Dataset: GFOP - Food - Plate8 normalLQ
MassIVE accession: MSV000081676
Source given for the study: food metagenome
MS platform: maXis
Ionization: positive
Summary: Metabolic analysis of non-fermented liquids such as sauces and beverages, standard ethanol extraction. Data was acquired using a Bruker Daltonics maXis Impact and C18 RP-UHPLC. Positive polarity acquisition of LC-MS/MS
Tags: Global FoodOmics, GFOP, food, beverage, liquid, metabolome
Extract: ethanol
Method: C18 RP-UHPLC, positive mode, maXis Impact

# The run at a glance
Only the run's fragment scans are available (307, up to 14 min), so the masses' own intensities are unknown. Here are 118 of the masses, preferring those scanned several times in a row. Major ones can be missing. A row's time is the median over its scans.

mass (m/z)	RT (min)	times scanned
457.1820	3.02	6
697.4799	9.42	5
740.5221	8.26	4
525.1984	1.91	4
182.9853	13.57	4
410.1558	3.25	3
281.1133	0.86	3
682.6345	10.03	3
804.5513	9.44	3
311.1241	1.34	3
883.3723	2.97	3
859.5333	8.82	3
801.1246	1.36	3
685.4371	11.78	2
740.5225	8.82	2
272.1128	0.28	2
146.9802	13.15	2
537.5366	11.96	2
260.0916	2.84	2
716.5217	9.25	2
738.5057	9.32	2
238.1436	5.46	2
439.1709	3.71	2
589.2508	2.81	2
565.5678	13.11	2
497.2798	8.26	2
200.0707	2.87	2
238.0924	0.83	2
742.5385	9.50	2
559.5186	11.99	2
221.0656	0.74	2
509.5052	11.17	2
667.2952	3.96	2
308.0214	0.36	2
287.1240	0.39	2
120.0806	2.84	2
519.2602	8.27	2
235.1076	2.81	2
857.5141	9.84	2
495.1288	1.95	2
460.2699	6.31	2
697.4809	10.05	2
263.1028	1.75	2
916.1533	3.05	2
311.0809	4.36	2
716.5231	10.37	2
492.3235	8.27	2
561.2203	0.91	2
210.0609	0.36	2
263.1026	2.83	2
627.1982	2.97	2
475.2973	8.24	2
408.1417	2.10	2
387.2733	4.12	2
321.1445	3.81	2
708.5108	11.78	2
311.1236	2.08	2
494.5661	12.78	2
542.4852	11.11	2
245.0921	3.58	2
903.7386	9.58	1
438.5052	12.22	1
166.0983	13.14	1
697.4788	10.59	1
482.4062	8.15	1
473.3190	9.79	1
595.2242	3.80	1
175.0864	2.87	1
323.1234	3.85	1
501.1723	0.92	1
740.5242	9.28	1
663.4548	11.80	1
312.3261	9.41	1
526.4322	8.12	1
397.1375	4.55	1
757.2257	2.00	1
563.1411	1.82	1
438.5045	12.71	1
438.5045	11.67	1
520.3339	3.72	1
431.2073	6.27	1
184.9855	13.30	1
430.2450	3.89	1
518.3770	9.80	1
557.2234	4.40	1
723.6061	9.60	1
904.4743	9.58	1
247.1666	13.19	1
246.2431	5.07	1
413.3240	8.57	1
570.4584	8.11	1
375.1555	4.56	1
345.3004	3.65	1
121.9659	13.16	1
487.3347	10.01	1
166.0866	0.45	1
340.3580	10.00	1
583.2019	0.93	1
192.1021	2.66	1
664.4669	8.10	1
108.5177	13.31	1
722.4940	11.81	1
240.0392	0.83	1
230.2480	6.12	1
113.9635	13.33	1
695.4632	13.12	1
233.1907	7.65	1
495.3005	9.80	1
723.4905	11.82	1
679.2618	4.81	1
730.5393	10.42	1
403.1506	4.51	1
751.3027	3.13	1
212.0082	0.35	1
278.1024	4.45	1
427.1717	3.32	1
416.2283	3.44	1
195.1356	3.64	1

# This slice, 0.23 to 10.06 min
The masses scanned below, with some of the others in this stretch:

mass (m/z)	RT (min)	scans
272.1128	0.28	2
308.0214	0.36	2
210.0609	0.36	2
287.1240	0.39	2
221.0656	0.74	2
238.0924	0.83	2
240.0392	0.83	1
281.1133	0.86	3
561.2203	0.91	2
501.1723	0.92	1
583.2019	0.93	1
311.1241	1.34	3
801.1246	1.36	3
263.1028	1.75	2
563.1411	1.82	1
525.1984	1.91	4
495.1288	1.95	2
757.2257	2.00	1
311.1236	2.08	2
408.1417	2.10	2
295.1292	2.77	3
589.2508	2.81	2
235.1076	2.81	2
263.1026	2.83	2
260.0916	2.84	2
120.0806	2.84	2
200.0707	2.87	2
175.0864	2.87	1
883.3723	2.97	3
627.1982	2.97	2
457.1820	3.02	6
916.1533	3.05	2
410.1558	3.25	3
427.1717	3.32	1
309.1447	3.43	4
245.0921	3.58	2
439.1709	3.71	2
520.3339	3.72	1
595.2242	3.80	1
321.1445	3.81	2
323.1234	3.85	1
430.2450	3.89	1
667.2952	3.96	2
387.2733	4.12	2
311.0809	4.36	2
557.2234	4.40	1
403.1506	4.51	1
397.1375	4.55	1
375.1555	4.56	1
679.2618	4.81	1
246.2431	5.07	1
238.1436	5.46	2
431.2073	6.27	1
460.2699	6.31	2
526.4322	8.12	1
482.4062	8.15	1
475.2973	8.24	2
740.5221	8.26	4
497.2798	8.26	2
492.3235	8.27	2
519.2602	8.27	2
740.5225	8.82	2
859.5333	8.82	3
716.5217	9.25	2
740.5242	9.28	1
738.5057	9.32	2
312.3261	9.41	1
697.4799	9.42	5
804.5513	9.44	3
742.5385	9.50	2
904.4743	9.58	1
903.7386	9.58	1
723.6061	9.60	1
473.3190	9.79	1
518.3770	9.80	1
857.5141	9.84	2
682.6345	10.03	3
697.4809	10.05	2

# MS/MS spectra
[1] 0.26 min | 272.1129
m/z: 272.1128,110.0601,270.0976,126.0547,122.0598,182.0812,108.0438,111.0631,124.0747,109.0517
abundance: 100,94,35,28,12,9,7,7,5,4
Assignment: Formula C12H17NO6 ([M+H]+), rings plus double bonds: 5. No structure assigned.
Assigned peaks: m/z 108.0438 C6H6NO+; m/z 110.0601 C6H8NO+; m/z 122.0598 C7H8NO+; m/z 124.0747 C7H10NO+; m/z 126.0547 C6H8NO2+; m/z 182.0812 C9H12NO3+; m/z 272.1128 C12H18NO6+ (precursor)

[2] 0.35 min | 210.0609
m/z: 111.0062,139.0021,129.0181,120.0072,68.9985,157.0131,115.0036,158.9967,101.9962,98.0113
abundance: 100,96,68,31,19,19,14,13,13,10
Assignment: Ion formula C6H12NO7+; adduct and structure open. Another ion of the same compound would help confirm this. (p = 0.98).
Assigned peaks: m/z 129.0181 C5H5O4+; m/z 157.0131 C6H5O5+

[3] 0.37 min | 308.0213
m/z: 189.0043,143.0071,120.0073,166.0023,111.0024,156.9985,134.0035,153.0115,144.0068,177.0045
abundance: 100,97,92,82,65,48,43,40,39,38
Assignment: Likely calcium adduct ion: CaC9H15NO6Cl+. (p = 0.65)

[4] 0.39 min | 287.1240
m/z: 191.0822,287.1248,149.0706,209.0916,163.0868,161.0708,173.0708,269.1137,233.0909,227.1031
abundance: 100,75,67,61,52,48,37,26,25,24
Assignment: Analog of Deoxyfructosazine (OCC(O)C(O)Cc1cnc(C(O)C(O)C(O)CO)cn1); mass difference -18.0106, -H2O. 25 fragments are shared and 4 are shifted. That gives C12H19N2O6+. The formula is firmer than the structure.
Assigned peaks: m/z 149.0706 C8H9N2O+; m/z 161.0708 C9H9N2O+; m/z 163.0868 C9H11N2O+; m/z 173.0708 C10H9N2O+; m/z 191.0822 C10H11N2O2+; m/z 209.0916 C10H13N2O3+; m/z 227.1031 C10H15N2O4+; m/z 233.0909 C12H13N2O3+; m/z 269.1137 C12H17N2O5+; m/z 287.1248 C12H19N2O6+ (precursor)

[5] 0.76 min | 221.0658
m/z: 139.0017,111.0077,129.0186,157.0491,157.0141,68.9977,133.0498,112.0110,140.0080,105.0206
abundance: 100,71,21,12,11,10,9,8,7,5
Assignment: C8H13O7+; most likely C8H12O7 as [M+H]+. No structure assigned. (p = 1.00). Class: Carboxylic acids and derivatives.
Assigned peaks: m/z 68.9977 C3HO2+; m/z 111.0077 C5H3O3+; m/z 129.0186 C5H5O4+; m/z 133.0498 C5H9O4+; m/z 157.0491 C7H9O4+
Possible structures for C8H12O7 [M+H]+ (probability): 2-(2-ethoxy-2-oxoethyl)-2-hydroxybutanedioic acid, CCOC(=O)CC(O)(CC(=O)O)C(=O)O, p=40%; Citronensauredimethylester, COC(=O)CC(O)(CC(=O)OC)C(=O)O, p=4%; 3-ethoxycarbonyl-3-hydroxypentanedioic acid, CCOC(=O)C(O)(CC(=O)O)CC(=O)O, p=3%; not listed, p=53%

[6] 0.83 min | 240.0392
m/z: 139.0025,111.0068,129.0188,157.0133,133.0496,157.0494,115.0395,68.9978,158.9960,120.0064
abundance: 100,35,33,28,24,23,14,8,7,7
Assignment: Small ions: 129.0188 C5H5O4+.

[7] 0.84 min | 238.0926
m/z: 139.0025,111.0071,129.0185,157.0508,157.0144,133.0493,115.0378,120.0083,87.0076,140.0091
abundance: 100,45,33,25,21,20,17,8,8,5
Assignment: C8H16NO7+; most likely C8H12O7 as [M+NH4]+. No structure assigned. (p = 1.00).
Assigned peaks: m/z 87.0076 C3H3O3+; m/z 111.0071 C5H3O3+; m/z 129.0185 C5H5O4+; m/z 133.0493 C5H9O4+
Possible structures for C8H12O7 [M+NH4]+ (probability): 2-(2-ethoxy-2-oxoethyl)-2-hydroxybutanedioic acid, CCOC(=O)CC(O)(CC(=O)O)C(=O)O, p=24%; 3-ethoxycarbonyl-3-hydroxypentanedioic acid, CCOC(=O)C(O)(CC(=O)O)CC(=O)O, p=6%; not listed, p=70%

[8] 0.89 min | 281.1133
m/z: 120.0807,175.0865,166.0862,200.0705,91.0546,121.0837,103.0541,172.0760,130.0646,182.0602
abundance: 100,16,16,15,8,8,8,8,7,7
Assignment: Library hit: Asp-Phe; C13H16N2O5; [M+H]+; NC(CC(=O)O)C(O)=NC(Cc1ccccc1)C(=O)O. (Carboxylic acids and derivatives).
Assigned peaks: m/z 91.0546 C7H7+ benzyl/tropylium; m/z 103.0541 C8H7+; m/z 120.0807 C8H10N+ phenylalanine immonium; m/z 130.0646 C9H8N+; m/z 166.0862 C9H12NO2+; m/z 172.0760 C11H10NO+; m/z 175.0865 C10H11N2O+; m/z 182.0602 C12H8NO+; m/z 200.0705 C12H10NO2+

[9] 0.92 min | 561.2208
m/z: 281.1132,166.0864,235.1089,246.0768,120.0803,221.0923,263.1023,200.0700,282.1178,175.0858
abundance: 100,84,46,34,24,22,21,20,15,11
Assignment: Appears at about the same time as scan 8, and the two masses fit one molecule, C13H16N2O5, as [M+H]+ there and [2M+H]+ here. The ion is then C26H33N4O10+.
Assigned peaks: m/z 120.0803 C8H10N+; m/z 166.0864 C9H12NO2+; m/z 175.0858 C10H11N2O+; m/z 200.0700 C12H10NO2+; m/z 221.0923 C11H13N2O3+; m/z 246.0768 C13H12NO4+; m/z 263.1023 C13H15N2O4+; m/z 281.1132 C13H17N2O5+

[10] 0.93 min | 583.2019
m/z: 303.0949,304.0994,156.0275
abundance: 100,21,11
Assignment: Comes out with scan 8, and together they fit one molecule, C13H16N2O5, as [M+H]+ there and [2M+Na]+ here. So this ion is probably C26H32N4NaO10+.
Assigned peaks: m/z 303.0949 C13H16N2NaO5+

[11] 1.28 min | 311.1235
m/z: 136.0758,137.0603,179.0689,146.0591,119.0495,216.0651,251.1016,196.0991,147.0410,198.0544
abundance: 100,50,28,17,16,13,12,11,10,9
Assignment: [M+H]+ of C14H18N2O6; a weak lead is COC(=O)C(Cc1ccc(O)cc1)NC(=O)C(N)CC(=O)O or something close to it. (p = 0.52). Class: Carboxylic acids and derivatives.
Assigned peaks: m/z 119.0495 C8H7O+; m/z 136.0758 C8H10NO+; m/z 137.0603 C8H9O2+; m/z 146.0591 C9H8NO+; m/z 196.0991 C13H12N2+•; m/z 198.0544 C12H8NO2+; m/z 216.0651 C12H10NO3+; m/z 251.1016 C12H15N2O4+
Possible structures for C14H18N2O6 [M+H]+ (probability): COC(=O)C(Cc1ccc(O)cc1)NC(=O)C(N)CC(=O)O, p=42%; not listed, p=58%

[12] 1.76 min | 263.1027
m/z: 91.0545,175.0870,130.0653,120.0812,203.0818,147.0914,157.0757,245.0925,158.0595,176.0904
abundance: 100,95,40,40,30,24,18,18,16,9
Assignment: Ion formula C13H15N2O4+; adduct and structure open. (p = 1.00). Class: Carboxylic acids and derivatives.
Assigned peaks: m/z 91.0545 C7H7+; m/z 120.0812 C8H10N+; m/z 130.0653 C9H8N+; m/z 147.0914 C9H11N2+; m/z 157.0757 C10H9N2+; m/z 158.0595 C10H8NO+; m/z 175.0870 C10H11N2O+; m/z 203.0818 C11H11N2O2+; m/z 245.0925 C13H13N2O3+

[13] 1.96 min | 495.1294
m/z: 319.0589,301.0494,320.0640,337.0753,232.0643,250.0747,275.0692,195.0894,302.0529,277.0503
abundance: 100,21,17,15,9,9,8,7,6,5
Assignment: Not annotated.

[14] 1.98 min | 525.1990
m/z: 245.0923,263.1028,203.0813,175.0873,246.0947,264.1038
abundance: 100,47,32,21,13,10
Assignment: Ion formula C26H29N4O8+; adduct and structure open. (p = 1.00). Class: Carboxylic acids and derivatives.
Assigned peaks: m/z 175.0873 C10H11N2O+; m/z 203.0813 C11H11N2O2+; m/z 245.0923 C13H13N2O3+; m/z 263.1028 C13H15N2O4+

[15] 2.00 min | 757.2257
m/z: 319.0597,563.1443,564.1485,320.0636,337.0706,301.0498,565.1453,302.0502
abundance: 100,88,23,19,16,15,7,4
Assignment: Ranked ion formulas (unconfirmed): C39H37N2O14+ 0.11; C27H41N4O21+ 0.10.

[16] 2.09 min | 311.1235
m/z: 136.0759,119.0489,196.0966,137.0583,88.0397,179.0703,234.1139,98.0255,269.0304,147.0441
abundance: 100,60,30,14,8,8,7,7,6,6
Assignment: [M+H]+ of C14H18N2O6; a weak lead is COC(=O)C(Cc1ccc(O)cc1)NC(=O)C(N)CC(=O)O or something close to it. (p = 0.52). Class: Carboxylic acids and derivatives.
Assigned peaks: m/z 88.0397 C3H6NO2+; m/z 119.0489 C8H7O+; m/z 136.0759 C8H10NO+; m/z 147.0441 C9H7O2+; m/z 179.0703 C10H11O3+; m/z 196.0966 C10H14NO3+
Possible structures for C14H18N2O6 [M+H]+ (probability): COC(=O)C(Cc1ccc(O)cc1)NC(=O)C(N)CC(=O)O, p=34%; not listed, p=66%

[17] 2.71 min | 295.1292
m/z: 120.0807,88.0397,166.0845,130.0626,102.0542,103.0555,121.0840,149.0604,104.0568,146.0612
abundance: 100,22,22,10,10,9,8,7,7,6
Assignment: C14H19N2O5+; most likely C14H18N2O5 as [M+H]+. No structure assigned. (p = 0.92).
Assigned peaks: m/z 88.0397 C3H6NO2+; m/z 102.0542 C4H8NO2+; m/z 120.0807 C8H10N+; m/z 149.0604 C9H9O2+
Possible structures for C14H18N2O5 [M+H]+ (probability): Glutamylphenylalanine, NC(CCC(=O)NC(Cc1ccccc1)C(=O)O)C(=O)O, p=29%; COC(=O)NCCC(=O)NC(Cc1ccccc1)C(=O)O, p=3%; not listed, p=68%

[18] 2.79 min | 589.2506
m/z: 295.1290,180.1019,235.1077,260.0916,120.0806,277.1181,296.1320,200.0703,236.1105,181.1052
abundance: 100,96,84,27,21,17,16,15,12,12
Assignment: Elutes with scan 17, and the two masses fit one molecule, C14H18N2O5, as [M+H]+ there and [2M+H]+ here. That would make the ion C28H37N4O10+.
Assigned peaks: m/z 120.0806 C8H10N+; m/z 180.1019 C10H14NO2+; m/z 200.0703 C12H10NO2+; m/z 235.1077 C12H15N2O3+; m/z 260.0916 C14H14NO4+; m/z 277.1181 C14H17N2O4+; m/z 295.1290 C14H19N2O5+

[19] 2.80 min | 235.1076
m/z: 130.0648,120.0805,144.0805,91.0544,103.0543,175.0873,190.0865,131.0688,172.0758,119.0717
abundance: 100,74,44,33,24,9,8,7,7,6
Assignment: Ion formula C12H15N2O3+; adduct and structure open. (p = 0.99). Class: Carboxylic acids and derivatives.
Assigned peaks: m/z 91.0544 C7H7+; m/z 103.0543 C8H7+; m/z 120.0805 C8H10N+; m/z 130.0648 C9H8N+; m/z 144.0805 C10H10N+; m/z 172.0758 C11H10NO+; m/z 175.0873 C10H11N2O+; m/z 190.0865 C11H12NO2+

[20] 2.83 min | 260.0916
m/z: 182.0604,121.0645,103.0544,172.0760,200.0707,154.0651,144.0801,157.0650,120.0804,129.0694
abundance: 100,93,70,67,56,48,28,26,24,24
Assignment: C14H14NO4+; most likely C14H13NO4 as [M+H]+. No structure assigned. (p = 0.99). Class: Carboxylic acids and derivatives.
Assigned peaks: m/z 103.0544 C8H7+; m/z 120.0804 C8H10N+; m/z 121.0645 C8H9O+; m/z 129.0694 C10H9+; m/z 144.0801 C10H10N+; m/z 154.0651 C11H8N+; m/z 157.0650 C11H9O+; m/z 172.0760 C11H10NO+; m/z 182.0604 C12H8NO+; m/z 200.0707 C12H10NO2+
Possible structures for C14H13NO4 [M+H]+ (probability): methyl 2-(2,5-dioxopyrrol-1-yl)-3-phenylpropanoate, COC(=O)C(Cc1ccccc1)N1C(=O)C=CC1=O, p=39%; not listed, p=61%

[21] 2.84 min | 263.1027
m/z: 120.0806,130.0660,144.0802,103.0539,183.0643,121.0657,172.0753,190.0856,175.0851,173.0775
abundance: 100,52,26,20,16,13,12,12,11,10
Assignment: Ion formula probably C13H15N2O4+. (p = 0.69). Class: Carboxylic acids and derivatives.
Assigned peaks: m/z 103.0539 C8H7+; m/z 120.0806 C8H10N+; m/z 121.0657 C8H9O+; m/z 130.0660 C9H8N+; m/z 144.0802 C10H10N+; m/z 172.0753 C11H10NO+; m/z 183.0643 C9H11O4+; m/z 190.0856 C11H12NO2+
Possible structures (probability): O=C(O)CC1NC(=O)C(Cc2ccccc2)NC1=O as [M+H]+, p=26%; Asp-Phe, NC(CC(=O)O)C(=O)NC(Cc1ccccc1)C(=O)O as [M+H-H2O]+, p=7%; not listed, p=67%

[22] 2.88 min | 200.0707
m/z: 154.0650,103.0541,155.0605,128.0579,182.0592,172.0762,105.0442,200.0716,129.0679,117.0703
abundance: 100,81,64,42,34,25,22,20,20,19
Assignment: [M+H]+ of C12H9NO2; best candidate, uncertain: 1-(2-phenylethenyl)pyrrole-2,5-dione, O=C1C=CC(=O)N1C=Cc1ccccc1. (p = 0.56).
Assigned peaks: m/z 103.0541 C8H7+; m/z 117.0703 C9H9+; m/z 154.0650 C11H8N+; m/z 172.0762 C11H10NO+; m/z 182.0592 C12H8NO+; m/z 200.0716 C12H10NO2+ (precursor)
Possible structures for C12H9NO2 [M+H]+ (probability): 1-(2-phenylethenyl)pyrrole-2,5-dione, O=C1C=CC(=O)N1C=Cc1ccccc1, p=56%; 1-(7-bicyclo[4.2.0]octa-1,3,5-trienyl)pyrrole-2,5-dione, O=C1C=CC(=O)N1C1Cc2ccccc21, p=10%; not listed, p=34%

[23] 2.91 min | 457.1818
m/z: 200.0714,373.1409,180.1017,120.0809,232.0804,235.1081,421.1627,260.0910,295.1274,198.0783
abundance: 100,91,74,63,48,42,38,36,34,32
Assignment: C20H29N2O10+; most likely C20H28N2O10 as [M+H]+. No structure assigned. (p = 0.96). Class: Carboxylic acids and derivatives.
Assigned peaks: m/z 120.0809 C8H10N+; m/z 180.1017 C10H14NO2+; m/z 198.0783 C12H10N2O+•; m/z 232.0804 C9H14NO6+; m/z 235.1081 C12H15N2O3+; m/z 260.0910 C14H14NO4+; m/z 295.1274 C14H19N2O5+; m/z 373.1409 C19H21N2O6+
Possible structures for C20H28N2O10 [M+H]+ (probability): COC(=O)C(Cc1ccccc1)NC(=O)C(CC(=O)O)NCC(=O)C(O)C(O)C(O)CO (in silico), p=17%; COC(=O)C(Cc1ccccc1)NC(=O)C(N)CC(=O)OC(C=O)C(O)C(O)C(O)CO, p=5%; COC(=O)C(Cc1ccccc1)NC(=O)C(N)CC(=O)OCC(=O)C(O)C(O)C(O)CO, p=3%; not listed, p=75%

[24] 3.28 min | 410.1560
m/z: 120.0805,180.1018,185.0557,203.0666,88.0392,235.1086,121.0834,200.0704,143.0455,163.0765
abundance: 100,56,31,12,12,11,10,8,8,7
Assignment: C18H24N3O8+; most likely C18H23N3O8 as [M+H]+. No structure assigned. (p = 1.00).
Assigned peaks: m/z 88.0392 C3H6NO2+; m/z 120.0805 C8H10N+; m/z 143.0455 C5H7N2O3+; m/z 180.1018 C10H14NO2+; m/z 185.0557 C7H9N2O4+; m/z 200.0704 C12H10NO2+; m/z 203.0666 C7H11N2O5+; m/z 235.1086 C12H15N2O3+
Possible structures for C18H23N3O8 [M+H]+ (probability): COC(=O)C(Cc1ccccc1)NC(=O)C(CC(=O)O)NC(=O)C(N)CC(=O)O (in silico), p=23%; not listed, p=77%

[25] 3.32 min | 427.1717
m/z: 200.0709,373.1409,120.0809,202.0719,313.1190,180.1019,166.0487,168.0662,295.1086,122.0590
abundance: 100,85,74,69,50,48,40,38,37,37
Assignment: C19H27N2O9+; most likely C19H26N2O9 as [M+H]+. No structure assigned. (p = 0.85).
Assigned peaks: m/z 120.0809 C8H10N+; m/z 122.0590 C7H8NO+; m/z 168.0662 C8H10NO3+; m/z 180.1019 C10H14NO2+; m/z 200.0709 C12H10NO2+; m/z 295.1086 C17H15N2O3+; m/z 313.1190 C17H17N2O4+
Possible structures for C19H26N2O9 [M+H]+ (probability): COC(=O)C(Cc1ccccc1)NC(=O)C(CC(=O)O)NCC(=O)C(O)C(O)CO (in silico), p=8%; COC(=O)C(Cc1ccccc1)NC(=O)C(CC(=O)O)NCC1(O)OCC(O)C1O (in silico), p=4%; not listed, p=88%

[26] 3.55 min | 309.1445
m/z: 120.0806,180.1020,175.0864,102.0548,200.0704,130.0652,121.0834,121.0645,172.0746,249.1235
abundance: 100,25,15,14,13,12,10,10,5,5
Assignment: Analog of 3-amino-4-((1-methoxy-1-oxo-3-phenylpropan-2-yl)amino)-2-oxobutanoic acid (COC(=O)C(Cc1ccccc1)NCC(N)C(=O)C(=O)O); mass difference +14.0157, +CH2. 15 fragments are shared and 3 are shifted. So [M+H]+ of C15H20N2O5. Most simply one more CH2 (methylated form or homolog), position undetermined. The scaffold is a hypothesis.
Assigned peaks: m/z 102.0548 C4H8NO2+; m/z 120.0806 C8H10N+; m/z 121.0645 C8H9O+; m/z 130.0652 C9H8N+; m/z 172.0746 C11H10NO+; m/z 175.0864 C10H11N2O+; m/z 180.1020 C10H14NO2+; m/z 200.0704 C12H10NO2+; m/z 249.1235 C13H17N2O3+

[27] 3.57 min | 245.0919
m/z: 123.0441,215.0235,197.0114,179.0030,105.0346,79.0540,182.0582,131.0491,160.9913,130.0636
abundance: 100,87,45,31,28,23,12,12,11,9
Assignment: Ion formula probably C13H13N2O3+.

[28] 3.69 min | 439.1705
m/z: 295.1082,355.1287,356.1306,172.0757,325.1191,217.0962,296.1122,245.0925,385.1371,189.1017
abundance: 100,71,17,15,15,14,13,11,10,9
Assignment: Ranked ion formulas (unconfirmed): C20H27N2O9+ 0.20. Neutral losses: 3 H2O to 385.1371.

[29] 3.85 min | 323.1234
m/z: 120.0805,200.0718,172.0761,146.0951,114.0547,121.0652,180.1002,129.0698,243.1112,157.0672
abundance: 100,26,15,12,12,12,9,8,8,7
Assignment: Small ions: 129.0698 C10H9+, 121.0652 C8H9O+, 120.0805 C8H10N+, 114.0547 C5H8NO2+. Commonly read as 120.0805 (phenylalanine immonium), though other structures fit.

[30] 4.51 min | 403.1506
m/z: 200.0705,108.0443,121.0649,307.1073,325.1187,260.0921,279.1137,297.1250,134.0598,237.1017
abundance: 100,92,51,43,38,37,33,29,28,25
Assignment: Ion formula probably C20H23N2O7+. (p = 0.51).
Assigned peaks: m/z 108.0443 C6H6NO+; m/z 121.0649 C8H9O+; m/z 134.0598 C8H8NO+; m/z 200.0705 C12H10NO2+; m/z 237.1017 C15H13N2O+; m/z 260.0921 C14H14NO4+; m/z 279.1137 C17H15N2O2+; m/z 307.1073 C18H15N2O3+; m/z 325.1187 C18H17N2O4+

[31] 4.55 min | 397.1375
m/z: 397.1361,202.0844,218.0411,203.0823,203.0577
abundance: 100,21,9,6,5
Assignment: Ion formula probably C19H22N2NaO6+. Another ion of the same compound would help confirm this. (p = 0.72).
Assigned peaks: m/z 202.0844 C10H13NNaO2+; m/z 203.0577 C12H8N2Na+; m/z 218.0411 C9H9NNaO4+; m/z 397.1361 C19H22N2NaO6+ (precursor)

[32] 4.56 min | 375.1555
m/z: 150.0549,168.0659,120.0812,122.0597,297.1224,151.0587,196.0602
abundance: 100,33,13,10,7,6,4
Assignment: Ion formula probably C19H23N2O6+. (p = 0.73). Class: Carboxylic acids and derivatives.
Assigned peaks: m/z 120.0812 C8H10N+; m/z 122.0597 C7H8NO+; m/z 150.0549 C8H8NO2+; m/z 168.0659 C8H10NO3+; m/z 196.0602 C9H10NO4+; m/z 297.1224 C17H17N2O3+

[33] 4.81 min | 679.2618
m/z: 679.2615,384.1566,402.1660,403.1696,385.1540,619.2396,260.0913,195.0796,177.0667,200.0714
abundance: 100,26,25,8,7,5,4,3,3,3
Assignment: Neutral losses: C2H4O2 to 619.2396.

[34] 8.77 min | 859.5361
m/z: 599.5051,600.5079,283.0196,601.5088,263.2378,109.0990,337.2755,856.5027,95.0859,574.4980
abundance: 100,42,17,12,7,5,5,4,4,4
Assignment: Tentatively the lipid PI 36:4 (C45H79O13P, [M+H]+). (p = 0.60).
Assigned peaks: m/z 95.0859 C7H11+; m/z 263.2378 C18H31O+; m/z 599.5051 C39H67O4+

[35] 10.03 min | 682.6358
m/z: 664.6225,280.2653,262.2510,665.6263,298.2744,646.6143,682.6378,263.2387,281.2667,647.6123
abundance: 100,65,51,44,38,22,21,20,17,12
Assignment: Neutral losses: H2O to 664.6225, 2 H2O to 646.6143.

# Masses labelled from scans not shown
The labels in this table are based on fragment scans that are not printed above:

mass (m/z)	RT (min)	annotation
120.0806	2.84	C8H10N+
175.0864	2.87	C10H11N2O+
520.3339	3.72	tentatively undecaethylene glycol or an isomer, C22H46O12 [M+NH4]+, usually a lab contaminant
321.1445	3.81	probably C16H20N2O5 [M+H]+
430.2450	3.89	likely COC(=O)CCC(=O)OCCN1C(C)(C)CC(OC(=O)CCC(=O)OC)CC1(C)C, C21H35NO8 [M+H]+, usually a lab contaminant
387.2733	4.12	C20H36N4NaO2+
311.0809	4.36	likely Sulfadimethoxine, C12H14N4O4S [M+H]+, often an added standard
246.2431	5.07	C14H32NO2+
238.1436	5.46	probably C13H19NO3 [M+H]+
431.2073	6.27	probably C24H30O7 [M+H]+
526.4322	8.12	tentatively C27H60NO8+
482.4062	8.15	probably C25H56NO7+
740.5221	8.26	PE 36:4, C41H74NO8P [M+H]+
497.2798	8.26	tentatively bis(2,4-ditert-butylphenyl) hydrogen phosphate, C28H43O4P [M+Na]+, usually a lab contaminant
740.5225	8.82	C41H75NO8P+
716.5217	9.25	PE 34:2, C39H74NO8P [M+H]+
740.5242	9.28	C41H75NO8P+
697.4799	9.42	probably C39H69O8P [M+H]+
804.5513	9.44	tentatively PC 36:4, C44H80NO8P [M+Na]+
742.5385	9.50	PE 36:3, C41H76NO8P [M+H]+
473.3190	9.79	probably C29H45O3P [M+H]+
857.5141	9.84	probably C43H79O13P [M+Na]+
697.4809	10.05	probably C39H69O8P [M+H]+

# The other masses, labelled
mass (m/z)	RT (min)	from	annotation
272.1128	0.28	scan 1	probably C12H17NO6 [M+H]+
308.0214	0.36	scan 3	probably a calcium adduct ion
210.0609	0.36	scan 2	probably C6H12NO7+
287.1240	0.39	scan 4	C12H19N2O6+
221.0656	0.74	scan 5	probably C8H12O7 [M+H]+
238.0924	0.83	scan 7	probably C8H12O7 [M+NH4]+
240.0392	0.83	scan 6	unassigned
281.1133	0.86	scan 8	putatively Asp-Phe, C13H16N2O5 [M+H]+
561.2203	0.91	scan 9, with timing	probably [2M+H]+ of the molecule that gives 281.1133 (putatively Asp-Phe)
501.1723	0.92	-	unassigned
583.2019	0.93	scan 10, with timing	probably [2M+Na]+ of the molecule that gives 281.1133 (putatively Asp-Phe)
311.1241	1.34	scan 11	tentatively COC(=O)C(Cc1ccc(O)cc1)NC(=O)C(N)CC(=O)O or an isomer, C14H18N2O6 [M+H]+
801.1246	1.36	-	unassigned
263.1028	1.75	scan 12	C13H15N2O4+
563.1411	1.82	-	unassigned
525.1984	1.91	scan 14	C26H29N4O8+
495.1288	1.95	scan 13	unassigned
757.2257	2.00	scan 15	unassigned
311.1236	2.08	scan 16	tentatively COC(=O)C(Cc1ccc(O)cc1)NC(=O)C(N)CC(=O)O or an isomer, C14H18N2O6 [M+H]+
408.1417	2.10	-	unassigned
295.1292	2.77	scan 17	probably C14H18N2O5 [M+H]+
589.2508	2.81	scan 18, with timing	probably [2M+H]+ of the molecule that gives 295.1292 (C14H18N2O5)
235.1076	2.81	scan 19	C12H15N2O3+
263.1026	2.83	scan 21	tentatively C13H15N2O4+
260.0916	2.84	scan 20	probably C14H13NO4 [M+H]+
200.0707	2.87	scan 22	tentatively 1-(2-phenylethenyl)pyrrole-2,5-dione, C12H9NO2 [M+H]+
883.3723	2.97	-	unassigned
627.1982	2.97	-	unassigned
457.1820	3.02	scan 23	probably C20H28N2O10 [M+H]+
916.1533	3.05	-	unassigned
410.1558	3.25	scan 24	probably C18H23N3O8 [M+H]+
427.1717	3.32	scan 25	probably C19H26N2O9 [M+H]+
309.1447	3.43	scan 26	probably C15H20N2O5 [M+H]+
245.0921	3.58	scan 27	tentatively C13H13N2O3+
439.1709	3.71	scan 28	unassigned
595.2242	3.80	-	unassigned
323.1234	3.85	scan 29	unassigned
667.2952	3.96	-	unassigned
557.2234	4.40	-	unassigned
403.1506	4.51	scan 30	tentatively C20H23N2O7+
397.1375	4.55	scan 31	tentatively C19H22N2NaO6+
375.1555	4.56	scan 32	tentatively C19H23N2O6+
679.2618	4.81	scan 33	unassigned
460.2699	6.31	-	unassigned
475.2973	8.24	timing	probably [M+H]+ of the molecule that gives 497.2798 (C28H43O4P), usually a lab contaminant
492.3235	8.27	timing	probably [M+NH4]+ of the molecule that gives 497.2798 (C28H43O4P), usually a lab contaminant
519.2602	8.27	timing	probably [M+2Na-H]+ of the molecule that gives 497.2798 (C28H43O4P), usually a lab contaminant
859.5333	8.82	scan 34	tentatively PI 36:4, C45H79O13P [M+H]+
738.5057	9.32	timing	probably [M+Na]+ of the molecule that gives 716.5217 (PE 34:2)
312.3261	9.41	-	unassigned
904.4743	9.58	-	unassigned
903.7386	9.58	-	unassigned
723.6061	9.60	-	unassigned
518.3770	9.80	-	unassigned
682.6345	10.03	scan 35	unassigned

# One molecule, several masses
- At 0.86 min, 3 masses probably come from one molecule, putatively Asp-Phe (C13H16N2O5): 281.1133 [M+H]+, 561.2203 [2M+H]+ and 583.2019 [2M+Na]+.
- At 2.77 min, 2 masses probably come from one molecule, C14H18N2O5: 295.1292 [M+H]+ and 589.2508 [2M+H]+.
- At 8.26 min, 4 masses probably come from one molecule, tentatively bis(2,4-ditert-butylphenyl) hydrogen phosphate (C28H43O4P), usually a lab contaminant: 497.2798 [M+Na]+, 475.2973 [M+H]+, 492.3235 [M+NH4]+ and 519.2602 [M+2Na-H]+.
- At 9.25 min, 2 masses probably come from one molecule, PE 34:2 (C39H74NO8P): 716.5217 [M+H]+ and 738.5057 [M+Na]+.